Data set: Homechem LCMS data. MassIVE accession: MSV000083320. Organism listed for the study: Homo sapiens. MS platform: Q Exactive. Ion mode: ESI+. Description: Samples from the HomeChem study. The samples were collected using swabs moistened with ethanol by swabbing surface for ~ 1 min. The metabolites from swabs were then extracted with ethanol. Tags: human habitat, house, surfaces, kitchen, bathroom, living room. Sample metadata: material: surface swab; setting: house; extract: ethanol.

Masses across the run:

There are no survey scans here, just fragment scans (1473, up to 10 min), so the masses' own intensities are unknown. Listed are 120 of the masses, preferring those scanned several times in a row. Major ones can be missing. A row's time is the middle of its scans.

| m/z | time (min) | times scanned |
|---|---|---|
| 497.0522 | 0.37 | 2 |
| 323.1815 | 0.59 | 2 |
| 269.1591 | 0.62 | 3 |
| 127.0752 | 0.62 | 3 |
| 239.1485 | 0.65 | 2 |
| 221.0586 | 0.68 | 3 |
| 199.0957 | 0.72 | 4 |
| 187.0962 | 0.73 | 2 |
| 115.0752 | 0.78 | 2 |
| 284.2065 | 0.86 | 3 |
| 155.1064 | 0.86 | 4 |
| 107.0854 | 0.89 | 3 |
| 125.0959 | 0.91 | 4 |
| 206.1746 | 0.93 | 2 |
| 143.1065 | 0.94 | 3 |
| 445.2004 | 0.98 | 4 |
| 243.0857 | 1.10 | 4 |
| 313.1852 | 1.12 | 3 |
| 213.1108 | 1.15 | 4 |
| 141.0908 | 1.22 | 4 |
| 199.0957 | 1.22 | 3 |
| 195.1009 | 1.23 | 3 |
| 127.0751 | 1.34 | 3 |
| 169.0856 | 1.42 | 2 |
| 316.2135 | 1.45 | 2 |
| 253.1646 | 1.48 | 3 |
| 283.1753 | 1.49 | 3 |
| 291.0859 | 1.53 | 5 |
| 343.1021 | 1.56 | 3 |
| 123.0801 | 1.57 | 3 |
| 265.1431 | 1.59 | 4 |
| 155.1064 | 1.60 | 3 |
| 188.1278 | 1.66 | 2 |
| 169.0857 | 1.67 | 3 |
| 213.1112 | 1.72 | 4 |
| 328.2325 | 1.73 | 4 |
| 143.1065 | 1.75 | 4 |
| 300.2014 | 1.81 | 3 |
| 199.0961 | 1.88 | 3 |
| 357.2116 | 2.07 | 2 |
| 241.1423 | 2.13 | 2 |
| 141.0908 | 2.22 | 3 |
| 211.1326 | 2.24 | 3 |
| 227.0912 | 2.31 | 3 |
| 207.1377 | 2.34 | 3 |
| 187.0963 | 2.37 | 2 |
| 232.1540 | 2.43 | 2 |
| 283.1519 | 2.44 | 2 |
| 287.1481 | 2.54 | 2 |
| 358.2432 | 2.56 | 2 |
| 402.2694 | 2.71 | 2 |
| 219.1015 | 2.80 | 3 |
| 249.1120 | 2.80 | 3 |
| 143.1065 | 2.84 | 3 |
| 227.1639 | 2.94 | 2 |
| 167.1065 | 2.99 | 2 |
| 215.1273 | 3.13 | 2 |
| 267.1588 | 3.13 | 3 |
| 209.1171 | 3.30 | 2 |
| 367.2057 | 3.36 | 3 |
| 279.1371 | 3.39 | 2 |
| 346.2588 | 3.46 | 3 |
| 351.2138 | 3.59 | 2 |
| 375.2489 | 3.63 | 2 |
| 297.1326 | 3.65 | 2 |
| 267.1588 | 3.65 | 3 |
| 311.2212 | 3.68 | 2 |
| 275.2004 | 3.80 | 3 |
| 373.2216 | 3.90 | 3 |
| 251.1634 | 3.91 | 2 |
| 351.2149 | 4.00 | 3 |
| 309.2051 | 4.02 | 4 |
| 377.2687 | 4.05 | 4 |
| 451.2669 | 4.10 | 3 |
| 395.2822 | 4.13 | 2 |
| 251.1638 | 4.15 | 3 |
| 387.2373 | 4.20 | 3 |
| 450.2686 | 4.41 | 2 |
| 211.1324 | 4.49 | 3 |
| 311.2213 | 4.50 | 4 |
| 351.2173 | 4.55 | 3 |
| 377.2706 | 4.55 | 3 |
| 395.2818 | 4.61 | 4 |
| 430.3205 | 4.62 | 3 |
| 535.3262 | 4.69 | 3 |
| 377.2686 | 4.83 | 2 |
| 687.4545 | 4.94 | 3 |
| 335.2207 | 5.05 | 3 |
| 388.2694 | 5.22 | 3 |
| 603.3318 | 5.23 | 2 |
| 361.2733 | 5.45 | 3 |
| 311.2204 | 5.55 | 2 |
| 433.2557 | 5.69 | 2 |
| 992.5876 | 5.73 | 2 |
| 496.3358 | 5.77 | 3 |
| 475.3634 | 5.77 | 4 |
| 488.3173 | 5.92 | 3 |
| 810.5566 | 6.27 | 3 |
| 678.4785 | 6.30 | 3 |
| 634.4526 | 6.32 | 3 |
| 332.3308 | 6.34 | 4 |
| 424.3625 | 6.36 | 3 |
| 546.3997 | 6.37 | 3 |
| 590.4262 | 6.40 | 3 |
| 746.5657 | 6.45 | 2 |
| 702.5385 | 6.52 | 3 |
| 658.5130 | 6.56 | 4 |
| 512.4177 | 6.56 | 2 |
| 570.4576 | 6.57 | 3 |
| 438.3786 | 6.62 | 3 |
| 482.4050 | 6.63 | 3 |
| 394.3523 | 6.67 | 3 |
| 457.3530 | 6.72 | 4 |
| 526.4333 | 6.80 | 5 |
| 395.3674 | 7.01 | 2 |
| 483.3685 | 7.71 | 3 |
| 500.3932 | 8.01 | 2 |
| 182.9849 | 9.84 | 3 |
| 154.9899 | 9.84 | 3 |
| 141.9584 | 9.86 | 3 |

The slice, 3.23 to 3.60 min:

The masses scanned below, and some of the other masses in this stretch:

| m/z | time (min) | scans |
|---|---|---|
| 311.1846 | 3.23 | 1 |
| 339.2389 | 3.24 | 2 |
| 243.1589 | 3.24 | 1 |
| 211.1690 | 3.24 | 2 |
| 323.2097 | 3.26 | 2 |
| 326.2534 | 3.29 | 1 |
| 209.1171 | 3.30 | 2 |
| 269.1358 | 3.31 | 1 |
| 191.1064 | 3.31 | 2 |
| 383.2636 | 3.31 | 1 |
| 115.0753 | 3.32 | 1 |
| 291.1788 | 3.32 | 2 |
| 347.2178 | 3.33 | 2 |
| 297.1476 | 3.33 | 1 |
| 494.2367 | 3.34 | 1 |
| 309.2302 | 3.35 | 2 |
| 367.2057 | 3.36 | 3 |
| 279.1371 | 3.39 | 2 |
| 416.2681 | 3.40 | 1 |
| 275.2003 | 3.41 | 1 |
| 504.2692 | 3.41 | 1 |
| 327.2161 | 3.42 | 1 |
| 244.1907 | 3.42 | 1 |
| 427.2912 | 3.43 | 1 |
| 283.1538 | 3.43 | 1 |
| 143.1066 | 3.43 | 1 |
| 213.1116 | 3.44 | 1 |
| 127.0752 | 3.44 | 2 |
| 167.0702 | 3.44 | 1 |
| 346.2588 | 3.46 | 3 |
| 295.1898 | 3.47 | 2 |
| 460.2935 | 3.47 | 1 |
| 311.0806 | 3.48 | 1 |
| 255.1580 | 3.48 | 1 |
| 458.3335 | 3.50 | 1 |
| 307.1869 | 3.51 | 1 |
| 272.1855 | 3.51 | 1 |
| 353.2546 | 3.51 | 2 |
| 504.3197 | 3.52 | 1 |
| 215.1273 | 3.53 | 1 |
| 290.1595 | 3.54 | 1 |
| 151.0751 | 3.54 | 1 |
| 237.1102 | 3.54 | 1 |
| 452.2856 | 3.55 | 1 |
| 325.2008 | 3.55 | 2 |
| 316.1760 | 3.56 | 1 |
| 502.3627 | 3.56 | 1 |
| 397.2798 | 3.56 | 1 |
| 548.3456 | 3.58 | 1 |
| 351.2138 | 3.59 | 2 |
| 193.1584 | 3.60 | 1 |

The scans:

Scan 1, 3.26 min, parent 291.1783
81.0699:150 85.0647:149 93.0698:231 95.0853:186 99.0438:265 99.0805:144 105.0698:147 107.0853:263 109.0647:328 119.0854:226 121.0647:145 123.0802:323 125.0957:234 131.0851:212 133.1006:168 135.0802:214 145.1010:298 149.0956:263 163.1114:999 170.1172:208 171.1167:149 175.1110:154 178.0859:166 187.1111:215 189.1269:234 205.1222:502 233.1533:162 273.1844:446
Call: Likely formula C14H26O6 ([M+H]+, ion C14H27O6+). This scan alone may not settle the call. Estimated probability 0.72.
Peaks: 81.0699 C6H9+ | 85.0647 C5H9O+ | 93.0698 C7H9+ | 95.0853 C7H11+ | 99.0438 C5H7O2+ | 99.0805 C6H11O+ | 105.0698 C8H9+ | 107.0853 C8H11+ | 109.0647 C7H9O+ | 119.0854 C9H11+ | 121.0647 C8H9O+ | 123.0802 C8H11O+ | 125.0957 C8H13O+ | 131.0851 C10H11+ | 133.1006 C10H13+ | 135.0802 C9H11O+ | 145.1010 C11H13+ | 149.0956 C10H13O+ | 163.1114 C11H15O+ | 171.1167 C13H15+ | 175.1110 C12H15O+ | 187.1111 C13H15O+ | 189.1269 C13H17O+ | 205.1222 C13H17O2+

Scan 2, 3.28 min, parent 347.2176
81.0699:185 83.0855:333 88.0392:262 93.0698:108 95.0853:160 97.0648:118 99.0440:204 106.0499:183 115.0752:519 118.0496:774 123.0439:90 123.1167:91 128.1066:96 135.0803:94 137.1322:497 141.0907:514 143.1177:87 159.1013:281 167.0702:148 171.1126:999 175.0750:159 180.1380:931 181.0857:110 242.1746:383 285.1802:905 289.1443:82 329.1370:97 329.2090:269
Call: Tentative composition C16H31N2O6+. Estimated probability 0.56.
Peaks: 81.0699 C6H9+ | 83.0855 C6H11+ | 88.0392 C3H6NO2+ | 93.0698 C7H9+ | 95.0853 C7H11+ | 97.0648 C6H9O+ | 99.0440 C5H7O2+ | 106.0499 C3H8NO3+ | 115.0752 C6H11O2+ | 118.0496 C4H8NO3+ | 123.0439 C7H7O2+ | 123.1167 C9H15+ | 128.1066 C7H14NO+ | 135.0803 C9H11O+ | 137.1322 C10H17+ | 141.0907 C8H13O2+ | 143.1177 C7H15N2O+ | 159.1013 C8H15O3+ | 167.0702 C9H11O3+ | 171.1126 C8H15N2O2+ | 175.0750 C11H11O2+ | 180.1380 C11H18NO+ | 181.0857 C10H13O3+ | 242.1746 C13H24NO3+ | 285.1802 C14H25N2O4+
Possible structures for C16H30N2O6 [M+H]+ (probability): 0.43 CC1(C)CC(NC(=O)OCCO)CC(C)(CNC(=O)OCCO)C1 | 0.57 something else

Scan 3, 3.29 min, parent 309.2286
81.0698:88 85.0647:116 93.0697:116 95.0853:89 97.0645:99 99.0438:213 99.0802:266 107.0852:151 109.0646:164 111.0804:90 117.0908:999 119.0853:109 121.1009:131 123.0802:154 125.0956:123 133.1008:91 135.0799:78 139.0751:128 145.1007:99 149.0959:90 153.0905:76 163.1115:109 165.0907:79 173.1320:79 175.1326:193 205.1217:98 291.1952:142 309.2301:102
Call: Small ions: 173.1320 C13H17+, 145.1007 C11H13+, 133.1008 C10H13+, 121.1009 C9H13+, 119.0853 C9H11+, 117.0908 C6H13O2+, 109.0646 C7H9O+, 107.0852 C8H11+, 99.0802 C6H11O+, 99.0438 C5H7O2+, 97.0645 C6H9O+, 95.0853 C7H11+, 93.0697 C7H9+, 85.0647 C5H9O+, 81.0698 C6H9+.

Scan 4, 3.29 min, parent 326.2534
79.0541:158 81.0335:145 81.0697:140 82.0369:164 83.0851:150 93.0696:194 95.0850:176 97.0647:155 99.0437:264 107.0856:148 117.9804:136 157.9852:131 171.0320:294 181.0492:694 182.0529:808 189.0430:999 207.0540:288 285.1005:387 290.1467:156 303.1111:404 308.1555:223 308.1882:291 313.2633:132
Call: Tentative composition C15H36NO6+. This ion alone may not settle the call. Much of the strong signal is not assigned to this ion.

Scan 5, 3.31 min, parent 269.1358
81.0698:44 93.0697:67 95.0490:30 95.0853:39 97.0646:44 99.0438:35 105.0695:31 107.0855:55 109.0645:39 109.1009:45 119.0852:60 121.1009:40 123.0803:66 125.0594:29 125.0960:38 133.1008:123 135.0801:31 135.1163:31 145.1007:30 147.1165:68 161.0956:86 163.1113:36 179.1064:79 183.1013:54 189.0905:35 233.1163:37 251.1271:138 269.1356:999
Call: Small ions: 145.1007 C11H13+, 135.1163 C10H15+, 133.1008 C10H13+, 125.0960 C8H13O+, 119.0852 C9H11+, 109.1009 C8H13+, 107.0855 C8H11+, 105.0695 C8H9+, 99.0438 C5H7O2+, 97.0646 C6H9O+, 95.0853 C7H11+, 93.0697 C7H9+, 81.0698 C6H9+.

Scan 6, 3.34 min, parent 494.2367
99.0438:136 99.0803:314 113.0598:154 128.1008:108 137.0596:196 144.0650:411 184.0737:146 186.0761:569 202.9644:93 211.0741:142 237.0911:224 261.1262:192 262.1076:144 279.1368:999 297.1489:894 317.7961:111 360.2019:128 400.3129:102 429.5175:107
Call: Tentative composition C25H36NO9+. This scan alone may not settle the call. Estimated probability 0.88.
Peaks: 99.0438 C5H7O2+ | 99.0803 C6H11O+ | 113.0598 C6H9O2+ | 137.0596 C8H9O2+ | 186.0761 C8H12NO4+ | 211.0741 C14H11O2+ | 237.0911 C16H13O2+ | 261.1262 C19H17O+ | 262.1076 C14H16NO4+ | 297.1489 C19H21O3+ | 360.2019 C17H30NO7+

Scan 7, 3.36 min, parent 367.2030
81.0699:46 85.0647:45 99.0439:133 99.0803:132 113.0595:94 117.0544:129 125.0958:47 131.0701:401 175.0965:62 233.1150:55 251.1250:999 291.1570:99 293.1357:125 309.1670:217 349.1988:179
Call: Small ions: 131.0701 C6H11O3+, 117.0544 C5H9O3+, 113.0595 C6H9O2+, 99.0803 C6H11O+, 99.0439 C5H7O2+.

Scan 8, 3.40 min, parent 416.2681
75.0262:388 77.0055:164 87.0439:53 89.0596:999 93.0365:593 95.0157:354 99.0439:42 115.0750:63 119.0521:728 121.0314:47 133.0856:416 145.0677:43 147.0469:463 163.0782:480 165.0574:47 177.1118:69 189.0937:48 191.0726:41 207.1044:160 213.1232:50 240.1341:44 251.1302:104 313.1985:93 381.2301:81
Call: Small ions: 133.0856 C6H13O3+, 115.0750 C6H11O2+, 89.0596 C4H9O2+, 87.0439 C4H7O2+. Often a marker: 133.0856 (polyethylene glycol unit), 89.0596 (polyethylene glycol unit); isomers are possible.

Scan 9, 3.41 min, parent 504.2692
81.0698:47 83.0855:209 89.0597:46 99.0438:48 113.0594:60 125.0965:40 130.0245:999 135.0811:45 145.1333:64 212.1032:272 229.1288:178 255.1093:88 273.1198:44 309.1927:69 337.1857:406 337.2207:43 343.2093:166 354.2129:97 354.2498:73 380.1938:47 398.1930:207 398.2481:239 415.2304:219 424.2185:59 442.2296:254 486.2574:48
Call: Small ions: 145.1333 C7H17N2O+, 113.0594 C6H9O2+, 83.0855 C6H11+.

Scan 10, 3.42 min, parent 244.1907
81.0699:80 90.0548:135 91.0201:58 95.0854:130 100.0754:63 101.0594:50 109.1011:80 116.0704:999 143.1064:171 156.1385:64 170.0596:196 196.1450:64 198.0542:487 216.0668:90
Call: Likely formula C13H25NO3 ([M+H]+, ion C13H26NO3+). Estimated probability 0.74.
Peaks: 81.0699 C6H9+ | 90.0548 C3H8NO2+ | 95.0854 C7H11+ | 100.0754 C5H10NO+ | 101.0594 C5H9O2+ | 109.1011 C8H13+ | 116.0704 C5H10NO2+ | 143.1064 C8H15O2+ | 156.1385 C9H18NO+
Possible structures for C13H25NO3 [M+H]+ (probability): 0.06 Val-C8:0, CCCCCCCC(=O)NC(C(=O)O)C(C)C | 0.04 Ala-C10:0, CCCCCCCCCC(=O)NC(C)C(=O)O | 0.90 something else

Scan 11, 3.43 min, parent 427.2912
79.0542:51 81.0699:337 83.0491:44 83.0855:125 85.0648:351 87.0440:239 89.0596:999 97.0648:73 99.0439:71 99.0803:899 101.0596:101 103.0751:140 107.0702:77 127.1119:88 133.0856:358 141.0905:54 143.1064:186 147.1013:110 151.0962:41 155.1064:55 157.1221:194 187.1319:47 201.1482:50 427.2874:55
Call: Likely formula C20H42O9 ([M+H]+, ion C20H43O9+). This scan alone may not settle the call. Estimated probability 0.83.
Peaks: 79.0542 C6H7+ | 81.0699 C6H9+ | 83.0491 C5H7O+ | 83.0855 C6H11+ | 85.0648 C5H9O+ | 87.0440 C4H7O2+ | 89.0596 C4H9O2+ | 97.0648 C6H9O+ | 99.0439 C5H7O2+ | 99.0803 C6H11O+ | 101.0596 C5H9O2+ | 103.0751 C5H11O2+ | 107.0702 C4H11O3+ | 127.1119 C8H15O+ | 133.0856 C6H13O3+ | 141.0905 C8H13O2+ | 143.1064 C8H15O2+ | 147.1013 C7H15O3+ | 151.0962 C6H15O4+ | 155.1064 C9H15O2+ | 157.1221 C9H17O2+ | 187.1319 C10H19O3+ | 201.1482 C11H21O3+ | 427.2874 C20H43O9+ precursor

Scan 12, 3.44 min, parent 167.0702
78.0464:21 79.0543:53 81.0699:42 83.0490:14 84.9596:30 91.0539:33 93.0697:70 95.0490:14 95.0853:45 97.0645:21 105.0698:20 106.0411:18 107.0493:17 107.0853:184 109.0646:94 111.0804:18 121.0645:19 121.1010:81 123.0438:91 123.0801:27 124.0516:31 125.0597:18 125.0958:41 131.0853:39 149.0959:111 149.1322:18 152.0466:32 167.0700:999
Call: Likely formula C9H10O3 ([M+H]+, ion C9H11O3+). Estimated probability 0.85.
Peaks: 78.0464 C6H6+• | 79.0543 C6H7+ | 81.0699 C6H9+ | 83.0490 C5H7O+ | 91.0539 C7H7+ | 93.0697 C7H9+ | 95.0490 C6H7O+ | 95.0853 C7H11+ | 97.0645 C6H9O+ | 105.0698 C8H9+ | 107.0493 C7H7O+ | 109.0646 C7H9O+ | 111.0804 C7H11O+ | 121.0645 C8H9O+ | 123.0438 C7H7O2+ | 123.0801 C8H11O+ | 124.0516 C7H8O2+• | 125.0597 C7H9O2+ | 152.0466 C8H8O3+• | 167.0700 C9H11O3+ precursor

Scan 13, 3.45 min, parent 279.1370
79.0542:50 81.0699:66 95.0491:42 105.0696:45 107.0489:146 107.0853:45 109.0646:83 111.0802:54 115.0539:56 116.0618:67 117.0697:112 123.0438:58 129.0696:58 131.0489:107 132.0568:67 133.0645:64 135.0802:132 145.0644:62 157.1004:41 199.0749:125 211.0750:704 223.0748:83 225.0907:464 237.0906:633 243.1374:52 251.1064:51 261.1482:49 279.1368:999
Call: Likely formula C19H18O2 ([M+H]+, ion C19H19O2+). Estimated probability 0.80.
Peaks: 79.0542 C6H7+ | 81.0699 C6H9+ | 95.0491 C6H7O+ | 105.0696 C8H9+ | 107.0489 C7H7O+ | 107.0853 C8H11+ | 109.0646 C7H9O+ | 111.0802 C7H11O+ | 115.0539 C9H7+ | 117.0697 C9H9+ | 123.0438 C7H7O2+ | 129.0696 C10H9+ | 131.0489 C9H7O+ | 133.0645 C9H9O+ | 135.0802 C9H11O+ | 145.0644 C10H9O+ | 157.1004 C12H13+ | 199.0749 C13H11O2+ | 211.0750 C14H11O2+ | 223.0748 C15H11O2+ | 225.0907 C15H13O2+ | 237.0906 C16H13O2+ | 251.1064 C17H15O2+ | 279.1368 C19H19O2+ precursor
Possible structures (probability): 0.26 Oc1ccc2cc1Oc1ccc(cc1)CCC=CC=CC2 as [M+H]+ | 0.04 Oc1ccc2cc1Oc1ccc(cc1)CCC=CC(O)CC2 as [M+H-H2O]+ | 0.70 something else

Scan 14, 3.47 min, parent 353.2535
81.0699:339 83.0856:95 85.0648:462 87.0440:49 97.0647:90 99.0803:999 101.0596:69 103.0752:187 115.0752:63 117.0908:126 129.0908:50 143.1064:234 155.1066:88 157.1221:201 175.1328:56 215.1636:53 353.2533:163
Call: Likely formula C17H36O7 ([M+H]+, ion C17H37O7+). Estimated probability 0.86. Likely class: Organooxygen compounds. This scan alone may not settle the call.
Peaks: 81.0699 C6H9+ | 83.0856 C6H11+ | 85.0648 C5H9O+ | 87.0440 C4H7O2+ | 97.0647 C6H9O+ | 99.0803 C6H11O+ | 101.0596 C5H9O2+ | 103.0752 C5H11O2+ | 115.0752 C6H11O2+ | 117.0908 C6H13O2+ | 129.0908 C7H13O2+ | 143.1064 C8H15O2+ | 155.1066 C9H15O2+ | 157.1221 C9H17O2+ | 175.1328 C9H19O3+ | 353.2533 C17H37O7+ precursor
Possible structures for C17H36O7 [M+H]+ (probability): 0.05 CC(O)COC(C)COC(C)COC(C)COC(C)COCCO (in silico) | 0.05 CC(CO)OCC(C)OCC(C)OCC(C)OCC(C)OCCO (in silico) | 0.90 something else

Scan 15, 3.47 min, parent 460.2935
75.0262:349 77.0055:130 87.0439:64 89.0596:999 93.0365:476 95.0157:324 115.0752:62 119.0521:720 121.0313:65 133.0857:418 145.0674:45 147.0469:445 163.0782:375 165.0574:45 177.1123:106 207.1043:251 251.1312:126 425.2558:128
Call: Precursor loses H2O + NH3 to 425.2558. Small ions: 133.0857 C6H13O3+, 115.0752 C6H11O2+, 89.0596 C4H9O2+, 87.0439 C4H7O2+. Often a marker: 133.0857 (polyethylene glycol unit), 89.0596 (polyethylene glycol unit); isomers are possible.

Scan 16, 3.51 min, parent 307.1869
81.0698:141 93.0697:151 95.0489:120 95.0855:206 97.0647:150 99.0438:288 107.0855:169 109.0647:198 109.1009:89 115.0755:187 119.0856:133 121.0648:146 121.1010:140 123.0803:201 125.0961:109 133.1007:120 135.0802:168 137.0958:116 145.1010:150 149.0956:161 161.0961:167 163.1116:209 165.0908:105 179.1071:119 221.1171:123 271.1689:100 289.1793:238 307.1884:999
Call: Tentative composition C16H28NaO4+. This spectrum alone may not be enough to confirm it. Estimated probability 0.59.
Peaks: 81.0698 C6H9+ | 93.0697 C7H9+ | 95.0489 C6H7O+ | 95.0855 C7H11+ | 97.0647 C6H9O+ | 99.0438 C5H7O2+ | 107.0855 C8H11+ | 109.0647 C7H9O+ | 109.1009 C8H13+ | 115.0755 C6H11O2+ | 119.0856 C9H11+ | 121.0648 C8H9O+ | 121.1010 C9H13+ | 123.0803 C8H11O+ | 125.0961 C8H13O+ | 133.1007 C10H13+ | 135.0802 C9H11O+ | 137.0958 C9H13O+ | 145.1010 C11H13+ | 149.0956 C10H13O+ | 161.0961 C11H13O+ | 163.1116 C11H15O+ | 165.0908 C10H13O2+ | 179.1071 C11H15O2+ | 307.1884 C16H28NaO4+ precursor

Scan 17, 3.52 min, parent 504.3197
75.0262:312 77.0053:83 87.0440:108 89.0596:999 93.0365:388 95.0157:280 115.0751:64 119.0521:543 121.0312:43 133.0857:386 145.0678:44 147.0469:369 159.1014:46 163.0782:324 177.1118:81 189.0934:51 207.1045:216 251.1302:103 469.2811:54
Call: Small ions: 133.0857 C6H13O3+, 115.0751 C6H11O2+, 89.0596 C4H9O2+, 87.0440 C4H7O2+. Often a marker: 133.0857 (polyethylene glycol unit), 89.0596 (polyethylene glycol unit); isomers are possible.

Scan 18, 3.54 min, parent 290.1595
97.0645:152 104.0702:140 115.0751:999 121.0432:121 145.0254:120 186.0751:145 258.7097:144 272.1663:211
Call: Tentative composition C13H24NO6+. Estimated probability 0.80.
Peaks: 97.0645 C6H9O+ | 104.0702 C4H10NO2+ | 115.0751 C6H11O2+ | 186.0751 C8H12NO4+

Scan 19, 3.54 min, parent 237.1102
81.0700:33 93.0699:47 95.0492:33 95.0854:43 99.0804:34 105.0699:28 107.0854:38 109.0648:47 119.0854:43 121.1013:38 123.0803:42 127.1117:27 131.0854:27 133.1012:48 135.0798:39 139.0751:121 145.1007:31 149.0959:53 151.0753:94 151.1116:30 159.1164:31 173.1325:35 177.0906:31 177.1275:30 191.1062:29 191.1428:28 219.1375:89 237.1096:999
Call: Likely formula C11H18O4 ([M+Na]+, ion C11H18NaO4+). This ion alone may not settle the call. Estimated probability 0.79.
Peaks: 81.0700 C6H9+ | 93.0699 C7H9+ | 95.0492 C6H7O+ | 95.0854 C7H11+ | 99.0804 C6H11O+ | 105.0699 C8H9+ | 107.0854 C8H11+ | 109.0648 C7H9O+ | 119.0854 C9H11+ | 121.1013 C9H13+ | 123.0803 C8H11O+ | 127.1117 C8H15O+ | 131.0854 C10H11+ | 133.1012 C10H13+ | 135.0798 C9H11O+ | 139.0751 C8H11O2+ | 145.1007 C11H13+ | 149.0959 C10H13O+ | 151.0753 C9H11O2+ | 151.1116 C10H15O+ | 177.0906 C11H13O2+ | 237.1096 C11H18NaO4+ precursor

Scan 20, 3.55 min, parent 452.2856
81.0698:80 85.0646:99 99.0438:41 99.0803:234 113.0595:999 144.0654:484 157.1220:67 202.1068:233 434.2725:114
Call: Tentative composition C21H42NO9+. This ion alone may not settle the call. Estimated probability 0.55.
Peaks: 81.0698 C6H9+ | 85.0646 C5H9O+ | 99.0438 C5H7O2+ | 99.0803 C6H11O+ | 113.0595 C6H9O2+ | 144.0654 C6H10NO3+ | 157.1220 C9H17O2+ | 202.1068 C9H16NO4+ | 434.2725 C21H40NO8+

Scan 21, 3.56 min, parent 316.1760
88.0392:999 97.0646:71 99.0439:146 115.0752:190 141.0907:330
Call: Small ions: 141.0907 C8H13O2+, 115.0752 C6H11O2+, 99.0439 C5H7O2+, 97.0646 C6H9O+, 88.0392 C3H6NO2+. Candidate ion formulas, none certain: C15H26NO6+ 0.45.

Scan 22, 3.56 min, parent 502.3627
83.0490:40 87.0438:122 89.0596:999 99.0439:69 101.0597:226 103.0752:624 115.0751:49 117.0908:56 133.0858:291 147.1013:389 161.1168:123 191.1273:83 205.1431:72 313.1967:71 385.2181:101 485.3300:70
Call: Small ions: 161.1168 C8H17O3+, 147.1013 C7H15O3+, 133.0858 C6H13O3+, 117.0908 C6H13O2+, 103.0752 C5H11O2+, 101.0597 C5H9O2+, 99.0439 C5H7O2+, 89.0596 C4H9O2+, 87.0438 C4H7O2+. Often a marker: 133.0858 (polyethylene glycol unit), 89.0596 (polyethylene glycol unit); isomers are possible.

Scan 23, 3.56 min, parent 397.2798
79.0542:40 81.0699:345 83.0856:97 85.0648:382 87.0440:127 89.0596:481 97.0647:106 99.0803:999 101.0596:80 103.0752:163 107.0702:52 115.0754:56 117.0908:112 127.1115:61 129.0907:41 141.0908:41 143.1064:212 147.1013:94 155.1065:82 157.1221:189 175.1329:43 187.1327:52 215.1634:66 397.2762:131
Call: Likely formula C19H40O8 ([M+H]+, ion C19H41O8+). This scan alone may not settle the call. Estimated probability 0.82.
Peaks: 79.0542 C6H7+ | 81.0699 C6H9+ | 83.0856 C6H11+ | 85.0648 C5H9O+ | 87.0440 C4H7O2+ | 89.0596 C4H9O2+ | 97.0647 C6H9O+ | 99.0803 C6H11O+ | 101.0596 C5H9O2+ | 103.0752 C5H11O2+ | 107.0702 C4H11O3+ | 115.0754 C6H11O2+ | 117.0908 C6H13O2+ | 127.1115 C8H15O+ | 129.0907 C7H13O2+ | 141.0908 C8H13O2+ | 143.1064 C8H15O2+ | 147.1013 C7H15O3+ | 155.1065 C9H15O2+ | 157.1221 C9H17O2+ | 175.1329 C9H19O3+ | 187.1327 C10H19O3+ | 215.1634 C12H23O3+ | 397.2762 C19H41O8+ precursor
Possible structures for C19H40O8 [M+H]+ (probability): 0.05 CC(CO)OCC(C)OCC(C)OCC(C)OCC(C)OCCOCCO (in silico) | 0.05 COCC(O)COC(C)COC(C)COC(C)COC(C)COC(C)CO | 0.90 something else

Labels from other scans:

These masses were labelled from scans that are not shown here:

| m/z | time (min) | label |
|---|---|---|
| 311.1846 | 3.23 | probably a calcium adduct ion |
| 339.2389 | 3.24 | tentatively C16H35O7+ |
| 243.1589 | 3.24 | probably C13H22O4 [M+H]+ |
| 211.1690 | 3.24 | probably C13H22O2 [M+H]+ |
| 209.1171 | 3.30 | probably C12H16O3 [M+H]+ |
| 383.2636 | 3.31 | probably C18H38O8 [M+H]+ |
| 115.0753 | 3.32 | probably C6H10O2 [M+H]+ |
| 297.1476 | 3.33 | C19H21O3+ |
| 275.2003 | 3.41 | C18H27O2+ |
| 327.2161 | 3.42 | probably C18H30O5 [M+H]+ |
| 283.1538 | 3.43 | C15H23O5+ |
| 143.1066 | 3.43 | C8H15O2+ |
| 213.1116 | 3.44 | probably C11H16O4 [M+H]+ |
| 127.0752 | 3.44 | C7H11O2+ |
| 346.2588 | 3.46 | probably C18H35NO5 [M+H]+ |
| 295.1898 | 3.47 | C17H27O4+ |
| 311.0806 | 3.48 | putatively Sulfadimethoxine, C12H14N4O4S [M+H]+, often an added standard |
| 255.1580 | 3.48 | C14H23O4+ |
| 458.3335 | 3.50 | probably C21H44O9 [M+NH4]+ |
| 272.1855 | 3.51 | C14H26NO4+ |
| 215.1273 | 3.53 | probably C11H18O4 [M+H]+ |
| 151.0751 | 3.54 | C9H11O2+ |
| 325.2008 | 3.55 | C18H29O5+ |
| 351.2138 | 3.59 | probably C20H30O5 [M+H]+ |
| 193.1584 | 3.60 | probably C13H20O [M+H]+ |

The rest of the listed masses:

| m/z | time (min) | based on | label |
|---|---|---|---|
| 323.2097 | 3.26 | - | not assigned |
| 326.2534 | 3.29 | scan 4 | tentatively C15H36NO6+ (the spectrum may be mixed) |
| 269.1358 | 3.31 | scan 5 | not assigned |
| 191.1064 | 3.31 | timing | probably [M+H-H2O]+ of the molecule that gives 209.1171 (C12H16O3) |
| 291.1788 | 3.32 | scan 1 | probably C14H26O6 [M+H]+ |
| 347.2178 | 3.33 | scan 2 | tentatively C16H31N2O6+ |
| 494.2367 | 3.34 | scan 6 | tentatively C25H36NO9+ |
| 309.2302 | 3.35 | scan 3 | not assigned |
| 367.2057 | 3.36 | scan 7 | not assigned |
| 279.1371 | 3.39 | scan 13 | probably C19H18O2 [M+H]+ |
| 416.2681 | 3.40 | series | likely a PEG-type polymer or detergent, one of a series 44.026 Da apart in neutral mass |
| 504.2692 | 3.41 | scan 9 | not assigned |
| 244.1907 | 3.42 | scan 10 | probably C13H25NO3 [M+H]+ |
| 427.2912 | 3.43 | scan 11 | probably C20H42O9 [M+H]+ |
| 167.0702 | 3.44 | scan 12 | probably C9H10O3 [M+H]+ |
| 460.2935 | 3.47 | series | likely a PEG-type polymer or detergent, one of a series 44.026 Da apart in neutral mass |
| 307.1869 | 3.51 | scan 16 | tentatively C16H28NaO4+ |
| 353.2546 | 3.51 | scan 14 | probably C17H36O7 [M+H]+ |
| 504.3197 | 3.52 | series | likely a PEG-type polymer or detergent, one of a series 44.026 Da apart in neutral mass |
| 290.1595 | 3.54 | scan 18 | tentatively C13H24NO6+ |
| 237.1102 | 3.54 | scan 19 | probably C11H18O4 [M+Na]+ |
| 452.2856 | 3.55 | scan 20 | tentatively C21H42NO9+ |
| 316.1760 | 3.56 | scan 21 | not assigned |
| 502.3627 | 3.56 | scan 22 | not assigned |
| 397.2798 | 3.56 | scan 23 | probably C19H40O8 [M+H]+ |
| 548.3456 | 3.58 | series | likely a PEG-type polymer or detergent, one of a series 44.026 Da apart in neutral mass |

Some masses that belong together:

- At 3.30 min, 2 masses probably come from one molecule, C12H16O3: 209.1171 [M+H]+ and 191.1064 [M+H-H2O]+.